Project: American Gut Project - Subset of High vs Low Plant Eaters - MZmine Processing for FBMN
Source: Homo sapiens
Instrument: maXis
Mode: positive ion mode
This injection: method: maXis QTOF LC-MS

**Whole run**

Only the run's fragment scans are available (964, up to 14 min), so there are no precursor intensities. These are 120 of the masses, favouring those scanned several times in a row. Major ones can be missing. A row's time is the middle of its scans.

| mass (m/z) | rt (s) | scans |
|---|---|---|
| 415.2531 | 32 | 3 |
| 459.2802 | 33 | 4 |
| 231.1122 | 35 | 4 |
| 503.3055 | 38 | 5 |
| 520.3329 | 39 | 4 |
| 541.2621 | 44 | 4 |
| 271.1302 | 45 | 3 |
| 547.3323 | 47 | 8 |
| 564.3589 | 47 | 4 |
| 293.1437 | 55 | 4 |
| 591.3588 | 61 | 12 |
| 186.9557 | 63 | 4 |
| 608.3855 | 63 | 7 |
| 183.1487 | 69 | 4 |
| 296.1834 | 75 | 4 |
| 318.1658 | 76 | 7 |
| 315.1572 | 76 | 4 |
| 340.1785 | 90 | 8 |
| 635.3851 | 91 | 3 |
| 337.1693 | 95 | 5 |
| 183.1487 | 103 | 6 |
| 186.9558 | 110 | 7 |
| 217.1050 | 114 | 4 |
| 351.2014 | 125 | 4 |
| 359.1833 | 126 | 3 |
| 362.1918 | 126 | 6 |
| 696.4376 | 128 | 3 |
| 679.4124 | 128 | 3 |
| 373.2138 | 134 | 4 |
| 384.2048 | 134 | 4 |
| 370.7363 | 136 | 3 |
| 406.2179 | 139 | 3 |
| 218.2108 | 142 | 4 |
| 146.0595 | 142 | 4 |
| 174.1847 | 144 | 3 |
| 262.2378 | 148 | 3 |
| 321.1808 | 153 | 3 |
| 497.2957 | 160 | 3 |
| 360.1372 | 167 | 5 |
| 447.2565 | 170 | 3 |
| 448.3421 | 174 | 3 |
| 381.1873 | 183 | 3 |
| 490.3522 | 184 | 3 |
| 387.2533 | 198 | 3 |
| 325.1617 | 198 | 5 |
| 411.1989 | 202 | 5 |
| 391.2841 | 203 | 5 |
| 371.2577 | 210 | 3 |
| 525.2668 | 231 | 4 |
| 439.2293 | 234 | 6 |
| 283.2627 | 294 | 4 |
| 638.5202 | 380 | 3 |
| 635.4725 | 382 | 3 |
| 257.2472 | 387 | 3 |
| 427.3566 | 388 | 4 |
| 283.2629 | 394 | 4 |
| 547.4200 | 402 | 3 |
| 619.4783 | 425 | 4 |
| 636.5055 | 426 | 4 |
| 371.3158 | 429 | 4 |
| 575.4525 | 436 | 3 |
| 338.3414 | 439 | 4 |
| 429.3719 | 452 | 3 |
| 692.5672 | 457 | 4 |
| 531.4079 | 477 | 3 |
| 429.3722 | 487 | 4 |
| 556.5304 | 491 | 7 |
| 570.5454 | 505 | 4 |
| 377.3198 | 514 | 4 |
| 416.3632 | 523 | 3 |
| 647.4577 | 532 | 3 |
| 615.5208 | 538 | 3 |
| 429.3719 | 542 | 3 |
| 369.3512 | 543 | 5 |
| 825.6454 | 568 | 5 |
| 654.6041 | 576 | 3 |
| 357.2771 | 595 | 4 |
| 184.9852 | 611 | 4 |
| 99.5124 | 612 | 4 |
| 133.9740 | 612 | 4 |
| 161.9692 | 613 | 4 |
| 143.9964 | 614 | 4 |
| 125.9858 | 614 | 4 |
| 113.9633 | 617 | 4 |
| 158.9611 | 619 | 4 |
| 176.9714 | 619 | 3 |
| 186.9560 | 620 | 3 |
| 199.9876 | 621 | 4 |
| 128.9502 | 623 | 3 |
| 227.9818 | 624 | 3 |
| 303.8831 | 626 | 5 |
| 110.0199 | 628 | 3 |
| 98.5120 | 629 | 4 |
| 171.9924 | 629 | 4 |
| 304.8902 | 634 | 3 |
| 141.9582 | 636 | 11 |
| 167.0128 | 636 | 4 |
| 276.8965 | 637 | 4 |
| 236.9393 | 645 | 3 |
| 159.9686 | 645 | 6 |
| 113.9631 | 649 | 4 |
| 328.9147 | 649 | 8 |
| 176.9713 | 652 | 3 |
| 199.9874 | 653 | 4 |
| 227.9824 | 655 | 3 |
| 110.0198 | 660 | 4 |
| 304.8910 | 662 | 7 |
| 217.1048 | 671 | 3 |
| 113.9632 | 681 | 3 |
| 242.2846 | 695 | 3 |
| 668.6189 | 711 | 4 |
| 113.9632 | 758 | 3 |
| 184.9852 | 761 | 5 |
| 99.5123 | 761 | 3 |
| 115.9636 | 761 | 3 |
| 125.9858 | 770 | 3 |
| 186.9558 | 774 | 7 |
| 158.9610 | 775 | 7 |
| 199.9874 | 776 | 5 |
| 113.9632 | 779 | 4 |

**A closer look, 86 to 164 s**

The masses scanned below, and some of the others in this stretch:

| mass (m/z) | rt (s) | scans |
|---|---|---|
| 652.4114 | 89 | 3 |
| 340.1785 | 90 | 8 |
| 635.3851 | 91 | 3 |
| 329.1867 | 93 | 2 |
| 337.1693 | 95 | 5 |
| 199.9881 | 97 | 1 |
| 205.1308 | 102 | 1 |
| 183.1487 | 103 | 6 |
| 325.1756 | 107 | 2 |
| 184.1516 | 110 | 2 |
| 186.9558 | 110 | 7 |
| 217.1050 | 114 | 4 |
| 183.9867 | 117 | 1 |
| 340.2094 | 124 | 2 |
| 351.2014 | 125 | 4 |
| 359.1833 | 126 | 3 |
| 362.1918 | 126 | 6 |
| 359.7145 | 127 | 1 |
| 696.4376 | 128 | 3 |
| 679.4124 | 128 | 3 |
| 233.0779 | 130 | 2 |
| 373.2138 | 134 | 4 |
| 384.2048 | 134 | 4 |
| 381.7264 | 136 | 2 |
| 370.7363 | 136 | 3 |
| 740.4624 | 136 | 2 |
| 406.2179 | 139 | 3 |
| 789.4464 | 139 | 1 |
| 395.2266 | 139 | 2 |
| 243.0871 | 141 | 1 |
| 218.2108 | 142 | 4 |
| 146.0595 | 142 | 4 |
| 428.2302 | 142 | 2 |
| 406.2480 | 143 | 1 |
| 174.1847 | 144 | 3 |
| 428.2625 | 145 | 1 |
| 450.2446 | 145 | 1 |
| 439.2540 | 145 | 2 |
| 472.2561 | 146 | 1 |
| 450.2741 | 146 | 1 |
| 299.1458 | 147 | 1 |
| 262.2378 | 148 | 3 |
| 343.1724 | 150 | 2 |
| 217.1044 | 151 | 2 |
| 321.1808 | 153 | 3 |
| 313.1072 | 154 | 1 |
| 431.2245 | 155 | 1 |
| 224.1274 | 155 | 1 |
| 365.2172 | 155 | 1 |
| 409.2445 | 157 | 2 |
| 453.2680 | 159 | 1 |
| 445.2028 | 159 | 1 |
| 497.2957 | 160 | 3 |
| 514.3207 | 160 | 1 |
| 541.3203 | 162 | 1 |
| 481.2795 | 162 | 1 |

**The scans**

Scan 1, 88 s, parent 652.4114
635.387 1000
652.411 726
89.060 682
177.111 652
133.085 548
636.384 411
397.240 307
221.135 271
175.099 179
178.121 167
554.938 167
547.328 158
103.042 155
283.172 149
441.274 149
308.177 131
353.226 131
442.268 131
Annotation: The ion is C28H62NO15+.

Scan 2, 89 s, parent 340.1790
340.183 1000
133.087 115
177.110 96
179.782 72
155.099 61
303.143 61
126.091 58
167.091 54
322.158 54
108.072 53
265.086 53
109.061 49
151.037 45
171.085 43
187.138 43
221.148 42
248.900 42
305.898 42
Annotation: Unassigned.

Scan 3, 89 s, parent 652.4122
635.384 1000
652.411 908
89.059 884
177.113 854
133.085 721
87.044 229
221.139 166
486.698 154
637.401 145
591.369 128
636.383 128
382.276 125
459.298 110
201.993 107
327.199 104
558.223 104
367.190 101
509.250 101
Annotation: Likely HO-PEG14-OH, OCCOCCOCCOCCOCCOCCOCCOCCOCCOCCOCCOCCOCCOCCO (C28H58O15, [M+NH4]+). Likely class: Organooxygen compounds.
Annotated peaks:
  m/z 87.044 C4H7O2+
  m/z 89.059 C4H9O2+ (*CCOCCO)
  m/z 133.085 C6H13O3+ (*CCOCCOCCO)
  m/z 177.113 C8H17O4+ (*CCOCCOCCOCCO)
  m/z 221.139 C10H21O5+ (*CCOCCOCCOCCOCCO)
  m/z 327.199 C14H31O8+ (*OCCOCCOCCOCCOCCOCCOCCO)
  m/z 635.384 C28H59O15+
  m/z 652.411 precursor
Chance of each structure for C28H58O15 [M+NH4]+:
  HO-PEG14-OH, OCCOCCOCCOCCOCCOCCOCCOCCOCCOCCOCCOCCOCCOCCO (0.83)
  other (0.17)

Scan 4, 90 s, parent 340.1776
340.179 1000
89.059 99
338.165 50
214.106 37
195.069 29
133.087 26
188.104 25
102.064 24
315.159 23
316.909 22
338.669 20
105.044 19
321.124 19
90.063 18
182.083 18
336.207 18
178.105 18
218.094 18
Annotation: Fragments with one fitting formula: 105.044 C6H5N2+, 89.059 C4H9O2+. Possible markers: 89.059 (polyethylene glycol unit).

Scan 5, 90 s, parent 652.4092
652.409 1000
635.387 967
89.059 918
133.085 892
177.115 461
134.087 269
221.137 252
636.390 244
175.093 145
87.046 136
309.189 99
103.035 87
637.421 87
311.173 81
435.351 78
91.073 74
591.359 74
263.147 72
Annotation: The ion is C28H62NO15+. Likely class: Organooxygen compounds.
Annotated peaks:
  m/z 89.059 C4H9O2+
  m/z 133.085 C6H13O3+
  m/z 177.115 C11H15NO+•
  m/z 221.137 C10H21O5+
  m/z 263.147 C12H23O6+
  m/z 309.189 C14H29O7+
  m/z 591.359 C26H55O14+
  m/z 652.409 precursor

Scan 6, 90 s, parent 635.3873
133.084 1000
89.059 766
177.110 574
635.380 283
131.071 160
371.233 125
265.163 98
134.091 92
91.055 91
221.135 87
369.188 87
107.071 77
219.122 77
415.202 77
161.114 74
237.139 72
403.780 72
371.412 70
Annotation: Appears at about the same time as scan 3, and the two masses fit one molecule, C28H58O15, as [M+NH4]+ there and [M+H]+ here. So this ion is probably C28H59O15+.

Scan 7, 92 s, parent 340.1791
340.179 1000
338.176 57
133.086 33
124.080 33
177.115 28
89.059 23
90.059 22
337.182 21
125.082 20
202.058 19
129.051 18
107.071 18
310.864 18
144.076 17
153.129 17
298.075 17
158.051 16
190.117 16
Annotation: Fragments with one fitting formula: 133.086 C6H13O3+, 89.059 C4H9O2+. Possible markers: 133.086 (polyethylene glycol unit), 89.059 (polyethylene glycol unit).

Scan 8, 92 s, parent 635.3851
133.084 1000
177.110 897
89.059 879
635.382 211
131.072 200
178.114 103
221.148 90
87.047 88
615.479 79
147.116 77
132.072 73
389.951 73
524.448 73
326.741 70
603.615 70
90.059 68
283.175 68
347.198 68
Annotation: Elutes with scan 3, and together they fit one molecule, C28H58O15, as [M+NH4]+ there and [M+H]+ here. So this ion is probably C28H59O15+.

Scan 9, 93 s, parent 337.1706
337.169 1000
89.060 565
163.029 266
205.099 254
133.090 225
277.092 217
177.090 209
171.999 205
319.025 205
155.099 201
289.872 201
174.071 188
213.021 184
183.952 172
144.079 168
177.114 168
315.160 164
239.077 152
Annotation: Fragments with one fitting formula: 89.060 C4H9O2+. Possible markers: 89.060 (polyethylene glycol unit).

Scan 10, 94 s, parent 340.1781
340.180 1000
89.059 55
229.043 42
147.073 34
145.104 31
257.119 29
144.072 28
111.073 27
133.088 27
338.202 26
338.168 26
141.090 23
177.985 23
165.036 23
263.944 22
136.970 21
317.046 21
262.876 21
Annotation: Fragments with one fitting formula: 89.059 C4H9O2+. Possible markers: 89.059 (polyethylene glycol unit).

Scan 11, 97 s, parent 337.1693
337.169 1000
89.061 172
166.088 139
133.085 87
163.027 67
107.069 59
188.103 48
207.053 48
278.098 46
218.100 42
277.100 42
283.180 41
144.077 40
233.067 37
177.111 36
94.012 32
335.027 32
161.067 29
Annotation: Fragments with one fitting formula: 107.069 C4H11O3+.

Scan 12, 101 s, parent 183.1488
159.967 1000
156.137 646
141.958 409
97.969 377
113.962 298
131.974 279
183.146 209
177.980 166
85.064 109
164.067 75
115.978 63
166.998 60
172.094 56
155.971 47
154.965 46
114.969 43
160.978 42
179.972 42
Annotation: Ion C10H19N2O+, likely [M+H]+ of C10H18N2O; structure open. Much of the strong signal is not assigned to this ion.

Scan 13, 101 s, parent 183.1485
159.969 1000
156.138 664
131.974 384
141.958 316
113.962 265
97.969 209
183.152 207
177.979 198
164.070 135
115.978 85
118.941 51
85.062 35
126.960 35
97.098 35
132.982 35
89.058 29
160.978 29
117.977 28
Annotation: Ion C10H19N2O+, likely [M+H]+ of C10H18N2O; structure open. Much of the strong signal is not assigned to this ion.

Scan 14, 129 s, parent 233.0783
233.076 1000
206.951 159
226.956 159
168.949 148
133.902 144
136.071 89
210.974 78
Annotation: Best ion formula, uncertain: C11H14NaO4+. Another ion of the same compound would help confirm this.

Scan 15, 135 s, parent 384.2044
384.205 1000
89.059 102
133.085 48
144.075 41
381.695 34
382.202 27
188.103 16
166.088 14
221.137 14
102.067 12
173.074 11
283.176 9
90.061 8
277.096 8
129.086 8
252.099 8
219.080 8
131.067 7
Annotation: Fragments with one fitting formula: 144.075 C5H10N3O2+, 89.059 C4H9O2+. Possible markers: 89.059 (polyethylene glycol unit).

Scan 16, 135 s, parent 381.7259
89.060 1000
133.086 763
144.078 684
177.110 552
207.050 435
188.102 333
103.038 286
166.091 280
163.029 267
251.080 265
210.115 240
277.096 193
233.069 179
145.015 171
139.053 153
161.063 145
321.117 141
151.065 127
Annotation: Fragments with one fitting formula: 103.038 C4H7O3+, 89.060 C4H9O2+. Possible markers: 89.060 (polyethylene glycol unit).

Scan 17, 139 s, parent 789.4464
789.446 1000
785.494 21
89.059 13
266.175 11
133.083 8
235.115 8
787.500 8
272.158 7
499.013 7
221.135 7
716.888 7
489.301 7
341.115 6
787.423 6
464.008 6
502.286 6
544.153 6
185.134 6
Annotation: Best ion formula, uncertain: C34H70NaO18+. Another ion of the same compound would help confirm this.

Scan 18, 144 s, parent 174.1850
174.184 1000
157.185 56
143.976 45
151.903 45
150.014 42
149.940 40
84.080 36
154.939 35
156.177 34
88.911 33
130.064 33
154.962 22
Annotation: Ion C10H24NO+, likely [M+H]+ of C10H23NO; structure open.

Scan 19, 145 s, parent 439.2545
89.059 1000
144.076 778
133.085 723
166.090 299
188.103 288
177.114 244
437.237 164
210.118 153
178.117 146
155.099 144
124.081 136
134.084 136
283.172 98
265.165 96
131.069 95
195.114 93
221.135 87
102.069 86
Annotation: Fragments with one fitting formula: 144.076 C5H10N3O2+, 89.059 C4H9O2+. Possible markers: 89.059 (polyethylene glycol unit).

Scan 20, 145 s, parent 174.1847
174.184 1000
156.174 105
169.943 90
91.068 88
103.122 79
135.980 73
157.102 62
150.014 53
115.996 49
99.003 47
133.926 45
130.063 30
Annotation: Ion C10H24NO+, likely [M+H]+ of C10H23NO; structure open.

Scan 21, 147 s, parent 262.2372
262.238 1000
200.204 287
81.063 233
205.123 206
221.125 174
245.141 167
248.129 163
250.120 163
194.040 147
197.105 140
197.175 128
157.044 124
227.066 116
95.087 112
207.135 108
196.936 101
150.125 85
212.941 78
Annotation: Best ion formula, uncertain: C14H32NO3+. A better scan would help confirm this.

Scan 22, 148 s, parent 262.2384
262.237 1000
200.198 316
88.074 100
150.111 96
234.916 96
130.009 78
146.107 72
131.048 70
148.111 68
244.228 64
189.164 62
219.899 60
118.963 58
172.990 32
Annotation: Best ion formula, uncertain: C14H32NO3+. A better scan would help confirm this.

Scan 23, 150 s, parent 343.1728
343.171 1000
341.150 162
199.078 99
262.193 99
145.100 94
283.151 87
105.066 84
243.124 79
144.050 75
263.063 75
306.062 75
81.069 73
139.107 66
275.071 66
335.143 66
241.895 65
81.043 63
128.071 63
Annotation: Precursor loses C2H4O2 to 283.151. Fragments with one fitting formula: 145.100 C11H13+, 128.071 C6H10NO2+.

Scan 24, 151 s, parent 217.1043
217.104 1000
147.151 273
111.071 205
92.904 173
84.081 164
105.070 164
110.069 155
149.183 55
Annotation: Fragments with one fitting formula: 105.070 C8H9+.

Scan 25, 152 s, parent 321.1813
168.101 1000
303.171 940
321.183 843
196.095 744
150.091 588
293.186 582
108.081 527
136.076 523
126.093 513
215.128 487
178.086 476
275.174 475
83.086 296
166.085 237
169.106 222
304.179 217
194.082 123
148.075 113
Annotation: Precursor loses H2O to 303.171, CO to 293.186, CH2O2 to 275.174. Candidate ion formulas, none certain: C17H25N2O4+ 0.87. The first would be C17H24N2O4 as [M+H]+. If C17H25N2O4+: fragment formulas: 303.171 C17H23N2O3+, 293.186 C16H25N2O3+, 275.174 C16H23N2O2+, 215.128 C11H19O4+, 196.095 C10H14NO3+, 178.086 C10H12NO2+, 168.101 C9H14NO2+, 166.085 C9H12NO2+, 150.091 C9H12NO+, 148.075 C9H10NO+, 136.076 C8H10NO+, 108.081 C7H10N+, 83.086 C6H11+.

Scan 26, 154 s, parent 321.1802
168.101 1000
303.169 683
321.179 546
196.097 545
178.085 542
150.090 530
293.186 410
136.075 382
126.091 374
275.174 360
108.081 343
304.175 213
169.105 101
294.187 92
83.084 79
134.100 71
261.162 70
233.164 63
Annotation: Ion C17H25N2O4+, likely [M+H]+ of C17H24N2O4; structure open.
Annotated peaks:
  m/z 83.084 C6H11+
  m/z 108.081 C7H10N+
  m/z 126.091 C7H12NO+
  m/z 136.075 C8H10NO+
  m/z 150.090 C9H12NO+
  m/z 168.101 C9H14NO2+
  m/z 178.085 C10H12NO2+
  m/z 196.097 C10H14NO3+
  m/z 233.164 C14H21N2O+
  m/z 275.174 C16H23N2O2+
  m/z 293.186 C16H25N2O3+
  m/z 303.169 C17H23N2O3+
  m/z 321.179 precursor

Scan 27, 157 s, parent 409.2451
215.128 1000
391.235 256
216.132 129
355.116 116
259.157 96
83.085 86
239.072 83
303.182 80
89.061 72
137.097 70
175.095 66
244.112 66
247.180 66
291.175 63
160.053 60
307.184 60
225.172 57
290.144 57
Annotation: Precursor loses H2O to 391.235. Fragments with one fitting formula: 83.085 C6H11+.

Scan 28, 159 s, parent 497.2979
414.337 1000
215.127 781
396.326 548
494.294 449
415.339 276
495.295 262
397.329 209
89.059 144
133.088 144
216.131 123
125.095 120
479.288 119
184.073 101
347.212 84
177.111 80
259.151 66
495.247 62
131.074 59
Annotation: Best ion formula, uncertain: C23H45O11+. A better scan would help confirm this. Much of the strong signal is not assigned to this ion.

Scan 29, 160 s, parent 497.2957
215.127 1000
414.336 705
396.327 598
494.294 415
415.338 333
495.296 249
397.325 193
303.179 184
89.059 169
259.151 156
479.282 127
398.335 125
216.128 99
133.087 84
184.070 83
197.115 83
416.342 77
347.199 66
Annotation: Best ion formula, uncertain: C23H45O11+. A better scan would help confirm this. Much of the strong signal is not assigned to this ion.

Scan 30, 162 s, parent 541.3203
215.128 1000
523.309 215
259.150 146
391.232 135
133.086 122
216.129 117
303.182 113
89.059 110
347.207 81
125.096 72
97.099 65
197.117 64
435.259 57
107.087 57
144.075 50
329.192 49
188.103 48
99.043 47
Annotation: Ion C25H49O12+, likely [M+H]+ of C25H48O12; structure open.
Annotated peaks:
  m/z 89.059 C4H9O2+
  m/z 125.096 C8H13O+
  m/z 133.086 C6H13O3+
  m/z 197.117 C11H17O3+
  m/z 215.128 C11H19O4+
  m/z 347.207 C17H31O7+
  m/z 391.232 C19H35O8+
  m/z 435.259 C21H39O9+
  m/z 523.309 C25H47O11+
Chance of each structure for C25H48O12 [M+H]+:
  O=C(O)CCCCCCCC(=O)OCCOCCOCCOCCOCCOCCOCCOCCO (in silico) (0.19)
  other (0.81)

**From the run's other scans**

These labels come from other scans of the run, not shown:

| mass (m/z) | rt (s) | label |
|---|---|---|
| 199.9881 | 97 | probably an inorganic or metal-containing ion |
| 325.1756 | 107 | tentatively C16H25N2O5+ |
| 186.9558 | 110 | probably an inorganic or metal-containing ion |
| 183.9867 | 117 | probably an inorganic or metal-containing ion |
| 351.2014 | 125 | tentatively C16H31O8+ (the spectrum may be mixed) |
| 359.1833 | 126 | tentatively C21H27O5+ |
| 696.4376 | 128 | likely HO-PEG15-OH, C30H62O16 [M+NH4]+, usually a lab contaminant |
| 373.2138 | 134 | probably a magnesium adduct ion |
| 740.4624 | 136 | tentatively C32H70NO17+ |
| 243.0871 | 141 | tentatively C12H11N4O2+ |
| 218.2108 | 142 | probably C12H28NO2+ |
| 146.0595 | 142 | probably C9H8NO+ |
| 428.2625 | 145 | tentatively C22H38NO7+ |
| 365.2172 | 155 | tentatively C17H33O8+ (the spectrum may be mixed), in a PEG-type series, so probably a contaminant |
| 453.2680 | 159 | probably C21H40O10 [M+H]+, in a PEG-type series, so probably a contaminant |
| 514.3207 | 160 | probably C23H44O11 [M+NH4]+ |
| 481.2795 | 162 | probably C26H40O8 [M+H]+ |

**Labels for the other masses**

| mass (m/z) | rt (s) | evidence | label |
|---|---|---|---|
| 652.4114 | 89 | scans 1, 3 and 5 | likely HO-PEG14-OH, C28H58O15 [M+NH4]+, usually a lab contaminant |
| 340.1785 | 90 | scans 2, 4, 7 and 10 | unknown |
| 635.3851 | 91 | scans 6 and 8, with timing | probably [M+H]+ of the molecule that gives 652.4114 (likely HO-PEG14-OH), usually a lab contaminant |
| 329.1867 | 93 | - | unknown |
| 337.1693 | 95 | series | probably an ethoxylated polymer, in a series with steps of C2H4O |
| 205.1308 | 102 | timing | probably [M+Na]+ of the molecule that gives 183.1487 (C10H18N2O) |
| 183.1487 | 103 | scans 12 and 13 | probably C10H18N2O [M+H]+ (the spectrum may be mixed) |
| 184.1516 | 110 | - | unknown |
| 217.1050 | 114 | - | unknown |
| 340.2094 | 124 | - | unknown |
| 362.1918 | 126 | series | probably an ethoxylated polymer, in a series with steps of C2H4O |
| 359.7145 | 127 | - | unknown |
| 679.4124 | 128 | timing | probably [M+H]+ of the molecule that gives 696.4376 (likely HO-PEG15-OH), usually a lab contaminant |
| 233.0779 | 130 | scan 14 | tentatively C11H14NaO4+ |
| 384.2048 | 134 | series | probably an ethoxylated polymer, in a series with steps of C2H4O |
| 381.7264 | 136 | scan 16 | unknown |
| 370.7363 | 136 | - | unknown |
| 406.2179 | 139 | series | probably an ethoxylated polymer, in a series with steps of C2H4O |
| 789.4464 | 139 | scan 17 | tentatively C34H70NaO18+ |
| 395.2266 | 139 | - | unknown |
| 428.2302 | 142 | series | probably an ethoxylated polymer, in a series with steps of C2H4O |
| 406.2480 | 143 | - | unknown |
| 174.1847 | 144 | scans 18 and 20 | probably C10H23NO [M+H]+ |
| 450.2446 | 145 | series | probably an ethoxylated polymer, in a series with steps of C2H4O |
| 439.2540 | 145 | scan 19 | unknown |
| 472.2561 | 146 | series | probably an ethoxylated polymer, in a series with steps of C2H4O |
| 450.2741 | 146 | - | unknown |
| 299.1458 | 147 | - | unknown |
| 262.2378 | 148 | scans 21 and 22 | tentatively C14H32NO3+ |
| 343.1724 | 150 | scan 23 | unknown |
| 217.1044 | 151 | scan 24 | unknown |
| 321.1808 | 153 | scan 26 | probably C17H24N2O4 [M+H]+ |
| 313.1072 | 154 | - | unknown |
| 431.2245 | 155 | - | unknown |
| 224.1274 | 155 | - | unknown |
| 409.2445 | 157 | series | probably an ethoxylated polymer, in a series with steps of C2H4O |
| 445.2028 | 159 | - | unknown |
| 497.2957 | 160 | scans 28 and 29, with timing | probably [M+H]+ of the molecule that gives 514.3207 (C23H44O11) |
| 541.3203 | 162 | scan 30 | probably C25H48O12 [M+H]+, in a PEG-type series, so probably a contaminant |

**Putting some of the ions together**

- At 89 s, 2 masses probably come from one molecule, likely HO-PEG14-OH (C28H58O15), usually a lab contaminant: 652.4114 [M+NH4]+ and 635.3851 [M+H]+.
- At 103 s, 2 masses probably come from one molecule, C10H18N2O: 183.1487 [M+H]+ and 205.1308 [M+Na]+.
- At 128 s, 2 masses probably come from one molecule, likely HO-PEG15-OH (C30H62O16), usually a lab contaminant: 696.4376 [M+NH4]+ and 679.4124 [M+H]+.
- At 160 s, 2 masses probably come from one molecule, C23H44O11: 514.3207 [M+NH4]+ and 497.2957 [M+H]+.